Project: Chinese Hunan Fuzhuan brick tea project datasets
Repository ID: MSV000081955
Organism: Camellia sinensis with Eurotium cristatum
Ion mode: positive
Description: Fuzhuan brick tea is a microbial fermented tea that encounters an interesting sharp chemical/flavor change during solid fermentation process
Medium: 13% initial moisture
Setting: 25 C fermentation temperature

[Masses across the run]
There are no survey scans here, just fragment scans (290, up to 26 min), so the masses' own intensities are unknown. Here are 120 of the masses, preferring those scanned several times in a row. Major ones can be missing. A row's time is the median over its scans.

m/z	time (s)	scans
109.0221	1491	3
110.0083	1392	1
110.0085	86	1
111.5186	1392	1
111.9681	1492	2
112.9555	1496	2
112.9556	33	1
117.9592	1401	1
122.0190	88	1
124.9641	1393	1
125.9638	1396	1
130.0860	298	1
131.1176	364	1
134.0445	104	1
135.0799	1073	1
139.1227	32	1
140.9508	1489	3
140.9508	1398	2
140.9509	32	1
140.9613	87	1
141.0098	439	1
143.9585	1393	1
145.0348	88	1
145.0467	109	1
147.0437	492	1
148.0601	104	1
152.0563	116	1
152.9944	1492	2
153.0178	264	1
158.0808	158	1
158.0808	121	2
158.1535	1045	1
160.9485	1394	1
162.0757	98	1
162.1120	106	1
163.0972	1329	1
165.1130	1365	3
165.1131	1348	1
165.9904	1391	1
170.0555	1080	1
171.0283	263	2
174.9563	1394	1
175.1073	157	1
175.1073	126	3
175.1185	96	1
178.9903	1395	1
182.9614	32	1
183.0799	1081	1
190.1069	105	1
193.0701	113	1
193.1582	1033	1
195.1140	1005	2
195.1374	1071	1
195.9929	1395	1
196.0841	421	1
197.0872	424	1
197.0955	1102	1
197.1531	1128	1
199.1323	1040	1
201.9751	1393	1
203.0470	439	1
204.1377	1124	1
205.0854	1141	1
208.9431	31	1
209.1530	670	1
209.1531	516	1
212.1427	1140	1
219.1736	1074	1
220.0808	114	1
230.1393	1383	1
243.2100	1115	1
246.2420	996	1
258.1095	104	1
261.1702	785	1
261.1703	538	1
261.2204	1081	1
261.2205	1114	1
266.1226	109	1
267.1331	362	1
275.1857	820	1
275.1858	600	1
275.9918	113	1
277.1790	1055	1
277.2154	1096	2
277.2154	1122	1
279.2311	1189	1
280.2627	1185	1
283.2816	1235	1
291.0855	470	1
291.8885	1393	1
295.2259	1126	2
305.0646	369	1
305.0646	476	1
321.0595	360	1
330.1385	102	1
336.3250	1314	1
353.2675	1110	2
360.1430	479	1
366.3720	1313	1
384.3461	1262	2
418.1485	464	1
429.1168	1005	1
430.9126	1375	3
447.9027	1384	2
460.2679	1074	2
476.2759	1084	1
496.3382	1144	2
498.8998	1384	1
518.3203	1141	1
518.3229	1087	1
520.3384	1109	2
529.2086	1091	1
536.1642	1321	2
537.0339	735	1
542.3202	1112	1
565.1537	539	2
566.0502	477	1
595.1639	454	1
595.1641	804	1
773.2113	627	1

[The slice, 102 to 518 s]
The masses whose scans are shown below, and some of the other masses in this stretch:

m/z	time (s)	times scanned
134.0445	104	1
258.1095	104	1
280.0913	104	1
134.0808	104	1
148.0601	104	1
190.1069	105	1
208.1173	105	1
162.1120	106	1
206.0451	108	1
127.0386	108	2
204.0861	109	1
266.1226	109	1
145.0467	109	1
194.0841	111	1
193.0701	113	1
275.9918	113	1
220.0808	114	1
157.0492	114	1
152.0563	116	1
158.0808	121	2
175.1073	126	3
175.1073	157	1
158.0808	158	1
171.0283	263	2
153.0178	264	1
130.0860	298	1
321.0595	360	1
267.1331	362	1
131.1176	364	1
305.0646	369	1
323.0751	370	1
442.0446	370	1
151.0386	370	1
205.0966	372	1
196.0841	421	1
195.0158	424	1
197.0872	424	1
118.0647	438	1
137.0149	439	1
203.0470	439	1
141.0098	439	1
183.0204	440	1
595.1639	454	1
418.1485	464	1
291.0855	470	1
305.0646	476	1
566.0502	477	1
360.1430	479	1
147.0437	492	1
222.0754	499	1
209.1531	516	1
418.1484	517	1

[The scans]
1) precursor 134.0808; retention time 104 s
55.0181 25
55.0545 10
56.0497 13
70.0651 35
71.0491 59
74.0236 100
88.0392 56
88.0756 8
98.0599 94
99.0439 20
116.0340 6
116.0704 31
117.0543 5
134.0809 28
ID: Ion C5H12NO3+, likely [M+H]+ of C5H11NO3; structure open. Likely class: Carboxylic acids and derivatives.
Peak assignments: 55.0181 C3H3O+ | 55.0545 C4H7+ loss of CH5NO3 | 56.0497 C3H6N+ loss of C2H6O3 | 70.0651 C4H8N+ loss of CH2O2 + H2O | 71.0491 C4H7O+ loss of CH5NO2 | 74.0236 C2H4NO2+ loss of C3H8O | 88.0392 C3H6NO2+ loss of C2H6O | 88.0756 C4H10NO+ loss of CH2O2 | 98.0599 C5H8NO+ loss of 2 H2O | 99.0439 C5H7O2+ loss of H2O + NH3 | 116.0704 C5H10NO2+ loss of H2O | 117.0543 C5H9O3+ loss of NH3 | 134.0809 C5H12NO3+ precursor
Ranked candidates for C5H11NO3 [M+H]+: 5-amino-4-hydroxypentanoic acid, NCC(O)CCC(=O)O: 0.09 | 4-amino-5-hydroxypentanoic acid, NC(CO)CCC(=O)O: 0.05 | none of these: 0.86

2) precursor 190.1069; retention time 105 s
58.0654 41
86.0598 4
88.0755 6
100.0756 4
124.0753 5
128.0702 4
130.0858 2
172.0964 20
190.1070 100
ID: The ion is C8H16NO4+.
Peak assignments: 58.0654 C3H8N+ | 86.0598 C4H8NO+ | 88.0755 C4H10NO+ | 100.0756 C5H10NO+ loss of C3H6O3 | 124.0753 C7H10NO+ | 128.0702 C6H10NO2+ loss of C2H6O2 | 130.0858 C6H12NO2+ loss of C2H4O2 | 172.0964 C8H14NO3+ loss of H2O | 190.1070 C8H16NO4+ precursor

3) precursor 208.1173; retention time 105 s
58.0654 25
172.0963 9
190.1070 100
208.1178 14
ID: Ion C8H18NO5+, likely [M+H]+ of C8H17NO5; structure open. Likely class: Organooxygen compounds.
Peak assignments: 58.0654 C3H8N+ | 172.0963 C8H14NO3+ loss of 2 H2O | 190.1070 C8H16NO4+ loss of H2O | 208.1178 C8H18NO5+ precursor

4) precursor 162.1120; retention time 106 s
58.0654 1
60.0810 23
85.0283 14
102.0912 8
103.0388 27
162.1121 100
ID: The ion is C7H16NO3+. Likely class: Organonitrogen compounds.
Peak assignments: 58.0654 C3H8N+ | 60.0810 C3H10N+ | 85.0283 C4H5O2+ | 102.0912 C5H12NO+ loss of C2H4O2 | 103.0388 C4H7O3+ loss of C3H9N | 162.1121 C7H16NO3+ precursor

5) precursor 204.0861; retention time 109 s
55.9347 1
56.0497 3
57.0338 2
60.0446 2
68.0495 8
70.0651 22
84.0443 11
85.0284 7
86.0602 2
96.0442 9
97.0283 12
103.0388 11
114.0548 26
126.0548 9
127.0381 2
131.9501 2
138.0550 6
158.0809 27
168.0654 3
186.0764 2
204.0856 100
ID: The ion is C8H14NO5+. Likely class: Carboxylic acids and derivatives.
Peak assignments: 56.0497 C3H6N+ | 57.0338 C3H5O+ | 60.0446 C2H6NO+ | 68.0495 C4H6N+ | 70.0651 C4H8N+ | 84.0443 C4H6NO+ | 85.0284 C4H5O2+ | 86.0602 C4H8NO+ | 96.0442 C5H6NO+ | 97.0283 C5H5O2+ | 103.0388 C4H7O3+ | 114.0548 C5H8NO2+ loss of C3H6O3 | 126.0548 C6H8NO2+ loss of C2H6O3 | 127.0381 C6H7O3+ loss of C2H7NO2 | 138.0550 C7H8NO2+ | 158.0809 C7H12NO3+ loss of CH2O2 | 168.0654 C8H10NO3+ loss of 2 H2O | 186.0764 C8H12NO4+ loss of H2O | 204.0856 C8H14NO5+ precursor
Ranked candidates for C8H13NO5 [M+H]+: 1-(3-carboxy-3-hydroxypropyl)azetidine-2-carboxylic acid, O=C(O)C(O)CCN1CCC1C(=O)O: 0.36 | none of these: 0.64

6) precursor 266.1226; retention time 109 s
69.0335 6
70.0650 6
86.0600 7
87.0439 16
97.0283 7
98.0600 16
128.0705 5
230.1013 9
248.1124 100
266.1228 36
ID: The ion is C10H20NO7+. Likely class: Carboxylic acids and derivatives.
Peak assignments: 69.0335 C4H5O+ | 70.0650 C4H8N+ | 86.0600 C4H8NO+ | 87.0439 C4H7O2+ | 97.0283 C5H5O2+ | 98.0600 C5H8NO+ | 128.0705 C6H10NO2+ | 230.1013 C10H16NO5+ loss of 2 H2O | 248.1124 C10H18NO6+ loss of H2O | 266.1228 C10H20NO7+ precursor

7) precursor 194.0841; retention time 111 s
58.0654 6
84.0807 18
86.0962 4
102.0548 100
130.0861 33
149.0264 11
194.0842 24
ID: Ion C7H16NO3S+, likely [M+H]+ of C7H15NO3S; structure open. Likely class: Carboxylic acids and derivatives.
Peak assignments: 58.0654 C3H8N+ | 84.0807 C5H10N+ | 86.0962 C5H12N+ | 102.0548 C4H8NO2+ loss of C3H8OS | 130.0861 C6H12NO2+ loss of CH4OS | 149.0264 C5H9O3S+ loss of C2H7N | 194.0842 C7H16NO3S+ precursor
Ranked candidates for C7H15NO3S [M+H]+: CCNC(CCS(C)=O)C(=O)O (in silico): 0.19 | none of these: 0.81

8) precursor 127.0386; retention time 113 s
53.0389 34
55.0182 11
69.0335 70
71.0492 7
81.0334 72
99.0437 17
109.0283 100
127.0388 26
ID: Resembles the [M+H-H2O]+ spectrum of Monomethyl glutaric acid (COC(=O)CCCC(=O)O, m/z 129.0546); the precursor differs by -H2. That gives C6H7O3+. The link is tentative.
Peak assignments: 53.0389 C4H5+ loss of C2H2O3 | 55.0182 C3H3O+ loss of C3H4O2 | 69.0335 C4H5O+ loss of C2H2O2 | 71.0492 C4H7O+ loss of C2O2 | 81.0334 C5H5O+ loss of CH2O2 | 99.0437 C5H7O2+ loss of CO | 109.0283 C6H5O2+ loss of H2O | 127.0388 C6H7O3+ precursor

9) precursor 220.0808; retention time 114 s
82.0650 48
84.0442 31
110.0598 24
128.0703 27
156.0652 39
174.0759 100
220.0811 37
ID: Level 2: C8H13NO6 | [M+H]+ | CC(NC(CCC(=O)O)C(=O)O)C(=O)O.
Peak assignments: 82.0650 C5H8N+ | 84.0442 C4H6NO+ | 110.0598 C6H8NO+ | 128.0703 C6H10NO2+ loss of C2H4O4 | 156.0652 C7H10NO3+ loss of CH2O2 + H2O | 174.0759 C7H12NO4+ loss of CH2O2 | 220.0811 C8H14NO6+ precursor

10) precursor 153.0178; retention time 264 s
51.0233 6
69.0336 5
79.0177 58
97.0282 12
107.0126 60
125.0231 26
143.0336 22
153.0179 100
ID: The ion is C7H5O4+. Likely class: Benzene and substituted derivatives.
Peak assignments: 51.0233 C4H3+ | 69.0336 C4H5O+ loss of C3O3 | 79.0177 C5H3O+ loss of C2H2O3 | 97.0282 C5H5O2+ loss of C2O2 | 125.0231 C6H5O3+ loss of CO | 153.0179 C7H5O4+ precursor

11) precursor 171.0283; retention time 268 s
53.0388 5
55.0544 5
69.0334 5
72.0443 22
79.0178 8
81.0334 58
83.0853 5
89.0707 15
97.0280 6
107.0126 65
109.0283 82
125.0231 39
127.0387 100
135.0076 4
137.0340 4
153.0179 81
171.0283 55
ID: C7H6O5, seen as [M+H]+. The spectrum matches Gallic acid, O=C(O)c1cc(O)c(O)c(O)c1 (MSI level 2). (Benzene and substituted derivatives).
Peak assignments: 53.0388 C4H5+ | 69.0334 C4H5O+ | 81.0334 C5H5O+ loss of C2H2O4 | 97.0280 C5H5O2+ loss of C2H2O3 | 109.0283 C6H5O2+ loss of CH2O3 | 125.0231 C6H5O3+ loss of CH2O2 | 127.0387 C6H7O3+ loss of CO2 | 153.0179 C7H5O4+ loss of H2O | 171.0283 C7H7O5+ precursor

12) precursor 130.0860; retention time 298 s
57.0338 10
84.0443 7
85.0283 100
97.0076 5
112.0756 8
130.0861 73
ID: The ion is C6H12NO2+.
Peak assignments: 57.0338 C3H5O+ loss of C3H7NO | 84.0443 C4H6NO+ loss of C2H6O | 85.0283 C4H5O2+ loss of C2H7N | 112.0756 C6H10NO+ loss of H2O | 130.0861 C6H12NO2+ precursor

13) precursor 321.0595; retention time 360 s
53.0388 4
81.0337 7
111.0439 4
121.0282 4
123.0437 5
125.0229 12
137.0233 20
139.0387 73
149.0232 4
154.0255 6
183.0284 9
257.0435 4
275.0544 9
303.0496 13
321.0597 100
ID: The ion is C15H13O8+. Likely class: Benzopyrans.
Peak assignments: 53.0388 C4H5+ | 81.0337 C5H5O+ | 111.0439 C6H7O2+ | 121.0282 C7H5O2+ | 123.0437 C7H7O2+ | 125.0229 C6H5O3+ | 137.0233 C7H5O3+ | 139.0387 C7H7O3+ | 149.0232 C8H5O3+ | 183.0284 C8H7O5+ | 257.0435 C14H9O5+ loss of CH2O2 + H2O | 275.0544 C14H11O6+ loss of CH2O2 | 303.0496 C15H11O7+ loss of H2O | 321.0597 C15H13O8+ precursor

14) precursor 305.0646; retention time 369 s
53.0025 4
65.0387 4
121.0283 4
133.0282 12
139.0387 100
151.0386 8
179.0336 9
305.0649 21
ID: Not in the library, but it fragments like teadenol A (C=C1C=C(C(=O)O)OC2Cc3c(O)cc(O)cc3OC12) offset by +27.9949 = +CO. Formula C15H12O7, [M+H]+. Treat the relationship as a lead only.
Peak assignments: 65.0387 C5H5+ | 121.0283 C7H5O2+ | 133.0282 C8H5O2+ | 139.0387 C7H7O3+ | 151.0386 C8H7O3+ | 179.0336 C9H7O4+ | 305.0649 C15H13O7+ precursor

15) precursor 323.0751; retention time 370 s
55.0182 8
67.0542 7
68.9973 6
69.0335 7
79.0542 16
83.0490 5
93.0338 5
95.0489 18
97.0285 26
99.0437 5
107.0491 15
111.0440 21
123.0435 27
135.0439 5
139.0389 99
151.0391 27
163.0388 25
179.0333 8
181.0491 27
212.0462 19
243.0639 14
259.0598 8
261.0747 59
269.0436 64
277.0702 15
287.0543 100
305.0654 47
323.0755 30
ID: Ion C15H15O8+, likely [M+H]+ of C15H14O8; structure open.
Peak assignments: 55.0182 C3H3O+ | 67.0542 C5H7+ | 68.9973 C3HO2+ | 69.0335 C4H5O+ | 79.0542 C6H7+ | 83.0490 C5H7O+ | 93.0338 C6H5O+ | 95.0489 C6H7O+ | 97.0285 C5H5O2+ | 99.0437 C5H7O2+ | 107.0491 C7H7O+ | 111.0440 C6H7O2+ | 123.0435 C7H7O2+ | 135.0439 C8H7O2+ | 139.0389 C7H7O3+ | 151.0391 C8H7O3+ | 163.0388 C9H7O3+ | 179.0333 C9H7O4+ | 181.0491 C9H9O4+ | 212.0462 C13H8O3+• | 243.0639 C14H11O4+ loss of CH4O4 | 259.0598 C14H11O5+ loss of CH2O2 + H2O | 261.0747 C14H13O5+ loss of CH2O3 | 269.0436 C15H9O5+ loss of 3 H2O | 277.0702 C14H13O6+ loss of CH2O2 | 287.0543 C15H11O6+ loss of 2 H2O | 305.0654 C15H13O7+ loss of H2O | 323.0755 C15H15O8+ precursor
Ranked candidates for C15H14O8 [M+H]+: O=C1C=C(C2Oc3cc(O)cc(O)c3CC2O)CC(C(=O)O)O1: 0.06 | 2-(3,4-dihydroxyphenyl)-4H-chromene-2,3,3,5,7-pentol, Oc1cc(O)c2c(c1)OC(O)(c1ccc(O)c(O)c1)C(O)(O)C2: 0.04 | Leucodelphinidin, Oc1cc(O)c2c(c1)OC(c1cc(O)c(O)c(O)c1)C(O)C2O: 0.03 | none of these: 0.87

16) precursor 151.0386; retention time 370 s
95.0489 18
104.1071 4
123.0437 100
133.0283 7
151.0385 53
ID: The ion is C8H7O3+.
Peak assignments: 95.0489 C6H7O+ loss of C2O2 | 123.0437 C7H7O2+ loss of CO | 133.0283 C8H5O2+ loss of H2O | 151.0385 C8H7O3+ precursor

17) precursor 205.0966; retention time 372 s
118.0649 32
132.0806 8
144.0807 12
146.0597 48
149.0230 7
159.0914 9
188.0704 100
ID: [M+H]+ of Tryptophan (C11H12N2O2); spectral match. NC(Cc1c[nH]c2ccccc12)C(=O)O The isomer O=C(O)CNCc1c[nH]c2ccccc12 fits about as well. Class: Organoheterocyclic compounds > Indoles and derivatives.
Peak assignments: 118.0649 C8H8N+ loss of C3H5NO2 | 132.0806 C9H10N+ loss of C2H3NO2 | 144.0807 C10H10N+ loss of CH3NO2 | 146.0597 C9H8NO+ loss of C2H5NO | 159.0914 C10H11N2+ loss of CH2O2 | 188.0704 C11H10NO2+ loss of NH3

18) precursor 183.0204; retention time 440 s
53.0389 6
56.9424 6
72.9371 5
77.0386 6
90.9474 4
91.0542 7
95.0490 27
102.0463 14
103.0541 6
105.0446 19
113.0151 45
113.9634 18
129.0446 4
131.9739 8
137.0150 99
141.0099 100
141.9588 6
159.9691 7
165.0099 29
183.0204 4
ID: Ion C9H8ClO2+, likely [M+H]+ of C9H7ClO2; structure open.
Peak assignments: 53.0389 C4H5+ | 77.0386 C6H5+ | 91.0542 C7H7+ loss of C2HClO2 | 95.0490 C6H7O+ loss of C3HClO | 102.0463 C8H6+• | 103.0541 C8H7+ loss of CHClO2 | 113.0151 C6H6Cl+ loss of C3H2O2 | 137.0150 C8H6Cl+ loss of CH2O2 | 141.0099 C7H6ClO+ loss of C2H2O | 165.0099 C9H6ClO+ loss of H2O | 183.0204 C9H8ClO2+ precursor

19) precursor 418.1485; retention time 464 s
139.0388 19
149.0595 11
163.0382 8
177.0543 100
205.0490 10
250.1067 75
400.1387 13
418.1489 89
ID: Level 3: C21H23NO8 | [M+H]+ | N-ethyl-2-pyrrolidinone substituted flavan-3-ols (three hydroxy groups on B-ring) or isomer | CCN1C(=O)CCC1c1c(O)cc(O)c2c1OC(c1cc(O)c(O)c(O)c1)C(O)C2. Belongs to Phenylpropanoids and polyketides / Flavonoids.
Peak assignments: 139.0388 C7H7O3+ | 163.0382 C9H7O3+ | 177.0543 C10H9O3+ | 205.0490 C11H9O4+ | 250.1067 C13H16NO4+ | 418.1489 C21H24NO8+ precursor

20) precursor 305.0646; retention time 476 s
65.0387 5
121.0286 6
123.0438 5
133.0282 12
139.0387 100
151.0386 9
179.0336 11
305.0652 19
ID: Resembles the [M+H]+ spectrum of teadenol A (C=C1C=C(C(=O)O)OC2Cc3c(O)cc(O)cc3OC12, m/z 277.0707); the precursor differs by +CO. Formula C15H12O7, [M+H]+. Treat the relationship as a lead only.
Peak assignments: 65.0387 C5H5+ | 121.0286 C7H5O2+ | 123.0438 C7H7O2+ | 133.0282 C8H5O2+ | 139.0387 C7H7O3+ | 151.0386 C8H7O3+ | 179.0336 C9H7O4+ | 305.0652 C15H13O7+ precursor

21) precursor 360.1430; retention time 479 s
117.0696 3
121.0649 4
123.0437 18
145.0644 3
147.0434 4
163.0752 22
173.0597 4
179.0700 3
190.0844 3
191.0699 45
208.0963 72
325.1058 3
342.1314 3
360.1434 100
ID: Ion C19H22NO6+, likely [M+H]+ of C19H21NO6; structure open. Likely class: Flavonoids.
Peak assignments: 117.0696 C9H9+ | 121.0649 C8H9O+ | 123.0437 C7H7O2+ | 145.0644 C10H9O+ | 147.0434 C9H7O2+ | 163.0752 C10H11O2+ | 173.0597 C11H9O2+ | 179.0700 C10H11O3+ | 191.0699 C11H11O3+ | 208.0963 C11H14NO3+ | 325.1058 C19H17O5+ loss of H2O + NH3 | 360.1434 C19H22NO6+ precursor
Ranked candidates for C19H21NO6 [M+H]+: Oc1ccc(C2Oc3cc(O)c(C4CCCN4)c(O)c3CC2O)cc1O (in silico): 0.12 | Oc1ccc(C2Oc3c(c(O)cc(O)c3C3CCCN3)CC2O)cc1O (in silico): 0.03 | none of these: 0.85

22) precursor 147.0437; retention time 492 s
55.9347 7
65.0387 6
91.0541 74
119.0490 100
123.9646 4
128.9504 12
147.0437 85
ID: The ion is C9H7O2+.
Peak assignments: 65.0387 C5H5+ loss of C4H2O2 | 91.0541 C7H7+ loss of C2O2 | 119.0490 C8H7O+ loss of CO | 147.0437 C9H7O2+ precursor

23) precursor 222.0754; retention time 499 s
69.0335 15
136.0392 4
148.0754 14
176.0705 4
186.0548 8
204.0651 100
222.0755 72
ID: Ion C11H12NO4+, likely [M+H]+ of C11H11NO4; structure open.
Peak assignments: 69.0335 C4H5O+ | 136.0392 C7H6NO2+ loss of C4H6O2 | 148.0754 C9H10NO+ loss of C2H2O3 | 176.0705 C10H10NO2+ loss of CH2O2 | 186.0548 C11H8NO2+ loss of 2 H2O | 204.0651 C11H10NO3+ loss of H2O | 222.0755 C11H12NO4+ precursor
Ranked candidates for C11H11NO4 [M+H]+: 2-hydroxy-5-(2-methylprop-2-enoylamino)benzoic acid, C=C(C)C(=O)Nc1ccc(O)c(C(=O)O)c1: 0.16 | O=C1CCCNc2cc(C(=O)O)ccc2O1: 0.05 | 5-[[(E)-but-2-enoyl]amino]-2-hydroxybenzoic acid, CC=CC(=O)Nc1ccc(O)c(C(=O)O)c1: 0.04 | none of these: 0.75

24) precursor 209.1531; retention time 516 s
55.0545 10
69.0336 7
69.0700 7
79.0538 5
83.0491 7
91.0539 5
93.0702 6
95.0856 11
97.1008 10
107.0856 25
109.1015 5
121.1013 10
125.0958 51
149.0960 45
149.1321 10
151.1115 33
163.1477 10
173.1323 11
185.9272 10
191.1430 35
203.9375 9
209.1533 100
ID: The ion is C13H21O2+.
Peak assignments: 55.0545 C4H7+ | 69.0336 C4H5O+ | 69.0700 C5H9+ | 79.0538 C6H7+ | 83.0491 C5H7O+ | 91.0539 C7H7+ | 93.0702 C7H9+ | 95.0856 C7H11+ | 97.1008 C7H13+ | 107.0856 C8H11+ | 109.1015 C8H13+ | 121.1013 C9H13+ loss of C4H8O2 | 125.0958 C8H13O+ loss of C5H8O | 149.0960 C10H13O+ loss of C3H8O | 149.1321 C11H17+ loss of C2H4O2 | 151.1115 C10H15O+ loss of C3H6O | 163.1477 C12H19+ loss of CH2O2 | 173.1323 C13H17+ loss of 2 H2O | 191.1430 C13H19O+ loss of H2O | 209.1533 C13H21O2+ precursor

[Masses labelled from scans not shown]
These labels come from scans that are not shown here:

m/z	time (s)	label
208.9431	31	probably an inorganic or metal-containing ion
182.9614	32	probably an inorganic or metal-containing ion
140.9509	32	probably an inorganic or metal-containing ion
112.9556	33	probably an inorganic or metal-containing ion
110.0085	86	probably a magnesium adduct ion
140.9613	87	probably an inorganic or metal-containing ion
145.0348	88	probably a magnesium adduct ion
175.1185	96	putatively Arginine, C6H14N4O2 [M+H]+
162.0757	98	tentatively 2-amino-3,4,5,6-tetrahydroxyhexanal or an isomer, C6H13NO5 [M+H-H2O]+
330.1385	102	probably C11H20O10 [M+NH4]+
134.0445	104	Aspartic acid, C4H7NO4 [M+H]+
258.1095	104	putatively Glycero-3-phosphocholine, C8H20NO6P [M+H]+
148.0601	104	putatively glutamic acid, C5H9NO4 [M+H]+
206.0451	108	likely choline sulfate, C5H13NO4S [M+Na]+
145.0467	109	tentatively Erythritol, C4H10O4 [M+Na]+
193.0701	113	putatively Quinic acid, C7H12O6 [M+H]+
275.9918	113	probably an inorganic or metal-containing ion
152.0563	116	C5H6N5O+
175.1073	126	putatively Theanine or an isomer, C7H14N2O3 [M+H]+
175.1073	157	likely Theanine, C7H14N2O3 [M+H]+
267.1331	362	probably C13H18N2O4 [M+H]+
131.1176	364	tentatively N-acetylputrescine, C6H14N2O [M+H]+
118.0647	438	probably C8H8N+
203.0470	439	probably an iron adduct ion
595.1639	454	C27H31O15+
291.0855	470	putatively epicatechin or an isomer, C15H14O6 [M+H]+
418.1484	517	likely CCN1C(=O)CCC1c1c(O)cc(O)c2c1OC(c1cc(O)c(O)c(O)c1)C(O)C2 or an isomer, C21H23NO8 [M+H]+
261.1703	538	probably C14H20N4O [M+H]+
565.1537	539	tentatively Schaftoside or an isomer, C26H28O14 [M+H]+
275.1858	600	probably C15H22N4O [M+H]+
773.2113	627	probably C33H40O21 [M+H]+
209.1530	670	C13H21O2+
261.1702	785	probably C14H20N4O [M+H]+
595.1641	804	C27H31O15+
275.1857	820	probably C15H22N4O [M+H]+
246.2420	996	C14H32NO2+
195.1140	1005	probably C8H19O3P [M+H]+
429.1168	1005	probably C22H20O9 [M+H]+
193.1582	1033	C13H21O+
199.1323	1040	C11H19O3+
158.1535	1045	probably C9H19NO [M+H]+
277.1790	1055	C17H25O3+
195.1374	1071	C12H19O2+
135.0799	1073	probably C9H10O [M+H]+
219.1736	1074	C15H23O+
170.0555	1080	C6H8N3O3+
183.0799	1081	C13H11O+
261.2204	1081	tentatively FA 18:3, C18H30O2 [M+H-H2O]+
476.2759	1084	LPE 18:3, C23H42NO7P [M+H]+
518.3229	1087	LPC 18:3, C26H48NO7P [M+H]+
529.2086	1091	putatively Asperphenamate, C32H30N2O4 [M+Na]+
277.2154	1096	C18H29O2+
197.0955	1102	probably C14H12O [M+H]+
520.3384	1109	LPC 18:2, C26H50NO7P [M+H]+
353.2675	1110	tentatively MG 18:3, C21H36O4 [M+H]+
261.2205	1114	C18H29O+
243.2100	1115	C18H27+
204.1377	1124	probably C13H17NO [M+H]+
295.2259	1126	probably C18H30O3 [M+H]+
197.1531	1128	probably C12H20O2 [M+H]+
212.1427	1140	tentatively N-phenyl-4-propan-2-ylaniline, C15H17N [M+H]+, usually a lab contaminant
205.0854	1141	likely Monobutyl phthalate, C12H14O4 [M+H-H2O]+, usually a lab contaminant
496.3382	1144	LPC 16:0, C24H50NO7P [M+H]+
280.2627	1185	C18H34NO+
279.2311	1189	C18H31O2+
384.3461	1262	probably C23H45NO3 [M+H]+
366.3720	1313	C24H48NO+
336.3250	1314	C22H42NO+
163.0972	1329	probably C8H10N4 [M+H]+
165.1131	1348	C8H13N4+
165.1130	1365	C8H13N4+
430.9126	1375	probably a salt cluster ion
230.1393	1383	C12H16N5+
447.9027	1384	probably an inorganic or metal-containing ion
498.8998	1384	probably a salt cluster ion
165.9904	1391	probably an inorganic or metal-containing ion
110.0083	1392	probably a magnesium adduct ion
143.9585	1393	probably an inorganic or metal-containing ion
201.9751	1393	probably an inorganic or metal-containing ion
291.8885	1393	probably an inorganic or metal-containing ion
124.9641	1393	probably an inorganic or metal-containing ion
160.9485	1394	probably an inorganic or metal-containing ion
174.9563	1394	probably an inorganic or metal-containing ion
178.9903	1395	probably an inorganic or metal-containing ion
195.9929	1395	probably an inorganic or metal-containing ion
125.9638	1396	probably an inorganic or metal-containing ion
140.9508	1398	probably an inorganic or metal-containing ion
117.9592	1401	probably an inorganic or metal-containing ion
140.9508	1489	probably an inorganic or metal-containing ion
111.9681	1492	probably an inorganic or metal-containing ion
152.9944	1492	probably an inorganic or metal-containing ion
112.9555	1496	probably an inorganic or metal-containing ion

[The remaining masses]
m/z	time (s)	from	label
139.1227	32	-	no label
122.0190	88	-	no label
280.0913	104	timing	probably [M+Na]+ of the molecule that gives 258.1095 (putatively Glycero-3-phosphocholine)
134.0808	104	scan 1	probably C5H11NO3 [M+H]+
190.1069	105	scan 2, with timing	probably [M+H-H2O]+ of the molecule that gives 208.1173 (C8H17NO5)
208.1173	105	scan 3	probably C8H17NO5 [M+H]+
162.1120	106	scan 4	C7H16NO3+
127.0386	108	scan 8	C6H7O3+
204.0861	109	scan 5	C8H14NO5+
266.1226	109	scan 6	C10H20NO7+
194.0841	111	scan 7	probably C7H15NO3S [M+H]+
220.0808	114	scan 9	putatively CC(NC(CCC(=O)O)C(=O)O)C(=O)O, C8H13NO6 [M+H]+
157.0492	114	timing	probably [M+H-2H2O]+ of the molecule that gives 193.0701 (putatively Quinic acid)
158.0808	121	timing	probably [M+H-NH3]+ of the molecule that gives 175.1073 (putatively Theanine or an isomer)
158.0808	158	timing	probably [M+H-NH3]+ of the molecule that gives 175.1073 (likely Theanine)
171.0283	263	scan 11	putatively Gallic acid, C7H6O5 [M+H]+
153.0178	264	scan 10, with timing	probably [M+H-H2O]+ of the molecule that gives 171.0283 (putatively Gallic acid)
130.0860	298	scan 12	C6H12NO2+
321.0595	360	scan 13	C15H13O8+
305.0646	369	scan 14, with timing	probably [M+H-H2O]+ of the molecule that gives 323.0751 (C15H14O8)
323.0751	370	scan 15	probably C15H14O8 [M+H]+
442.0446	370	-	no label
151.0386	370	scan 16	C8H7O3+
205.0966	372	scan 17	putatively Tryptophan or an isomer, C11H12N2O2 [M+H]+
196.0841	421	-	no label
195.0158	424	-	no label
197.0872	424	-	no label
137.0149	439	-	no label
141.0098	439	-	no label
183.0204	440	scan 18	probably C9H7ClO2 [M+H]+
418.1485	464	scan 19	tentatively N-ethyl-2-pyrrolidinone substituted flavan-3-ols (three hydroxy groups on B-ring) or an isomer, C21H23NO8 [M+H]+
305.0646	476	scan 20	probably C15H12O7 [M+H]+
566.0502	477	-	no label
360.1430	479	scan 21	probably C19H21NO6 [M+H]+
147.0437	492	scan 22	C9H7O2+
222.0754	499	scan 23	probably C11H11NO4 [M+H]+
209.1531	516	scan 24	C13H21O2+
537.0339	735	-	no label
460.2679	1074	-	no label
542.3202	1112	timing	probably [M+Na]+ of the molecule that gives 520.3384 (LPC 18:2)
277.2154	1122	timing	probably [M+H-H2O]+ of the molecule that gives 295.2259 (C18H30O3)
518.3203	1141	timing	probably [M+Na]+ of the molecule that gives 496.3382 (LPC 16:0)
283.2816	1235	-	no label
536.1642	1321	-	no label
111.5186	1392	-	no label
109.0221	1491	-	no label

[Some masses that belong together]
- At 104 s, 2 masses probably come from one molecule, putatively Glycero-3-phosphocholine (C8H20NO6P): 258.1095 [M+H]+ and 280.0913 [M+Na]+.
- At 105 s, 2 masses probably come from one molecule, C8H17NO5: 208.1173 [M+H]+ and 190.1069 [M+H-H2O]+.
- At 113 s, 2 masses probably come from one molecule, putatively Quinic acid (C7H12O6): 193.0701 [M+H]+ and 157.0492 [M+H-2H2O]+.
- At 126 s, 2 masses probably come from one molecule, putatively Theanine or an isomer (C7H14N2O3): 175.1073 [M+H]+ and 158.0808 [M+H-NH3]+.
- At 157 s, 2 masses probably come from one molecule, likely Theanine (C7H14N2O3): 175.1073 [M+H]+ and 158.0808 [M+H-NH3]+.
- At 263 s, 2 masses probably come from one molecule, putatively Gallic acid (C7H6O5): 171.0283 [M+H]+ and 153.0178 [M+H-H2O]+.
- At 370 s, 2 masses probably come from one molecule, C15H14O8: 323.0751 [M+H]+ and 305.0646 [M+H-H2O]+.
- At 1109 s, 2 masses probably come from one molecule, LPC 18:2 (C26H50NO7P): 520.3384 [M+H]+ and 542.3202 [M+Na]+.
- At 1126 s, 2 masses probably come from one molecule, C18H30O3: 295.2259 [M+H]+ and 277.2154 [M+H-H2O]+.
- At 1144 s, 2 masses probably come from one molecule, LPC 16:0 (C24H50NO7P): 496.3382 [M+H]+ and 518.3203 [M+Na]+.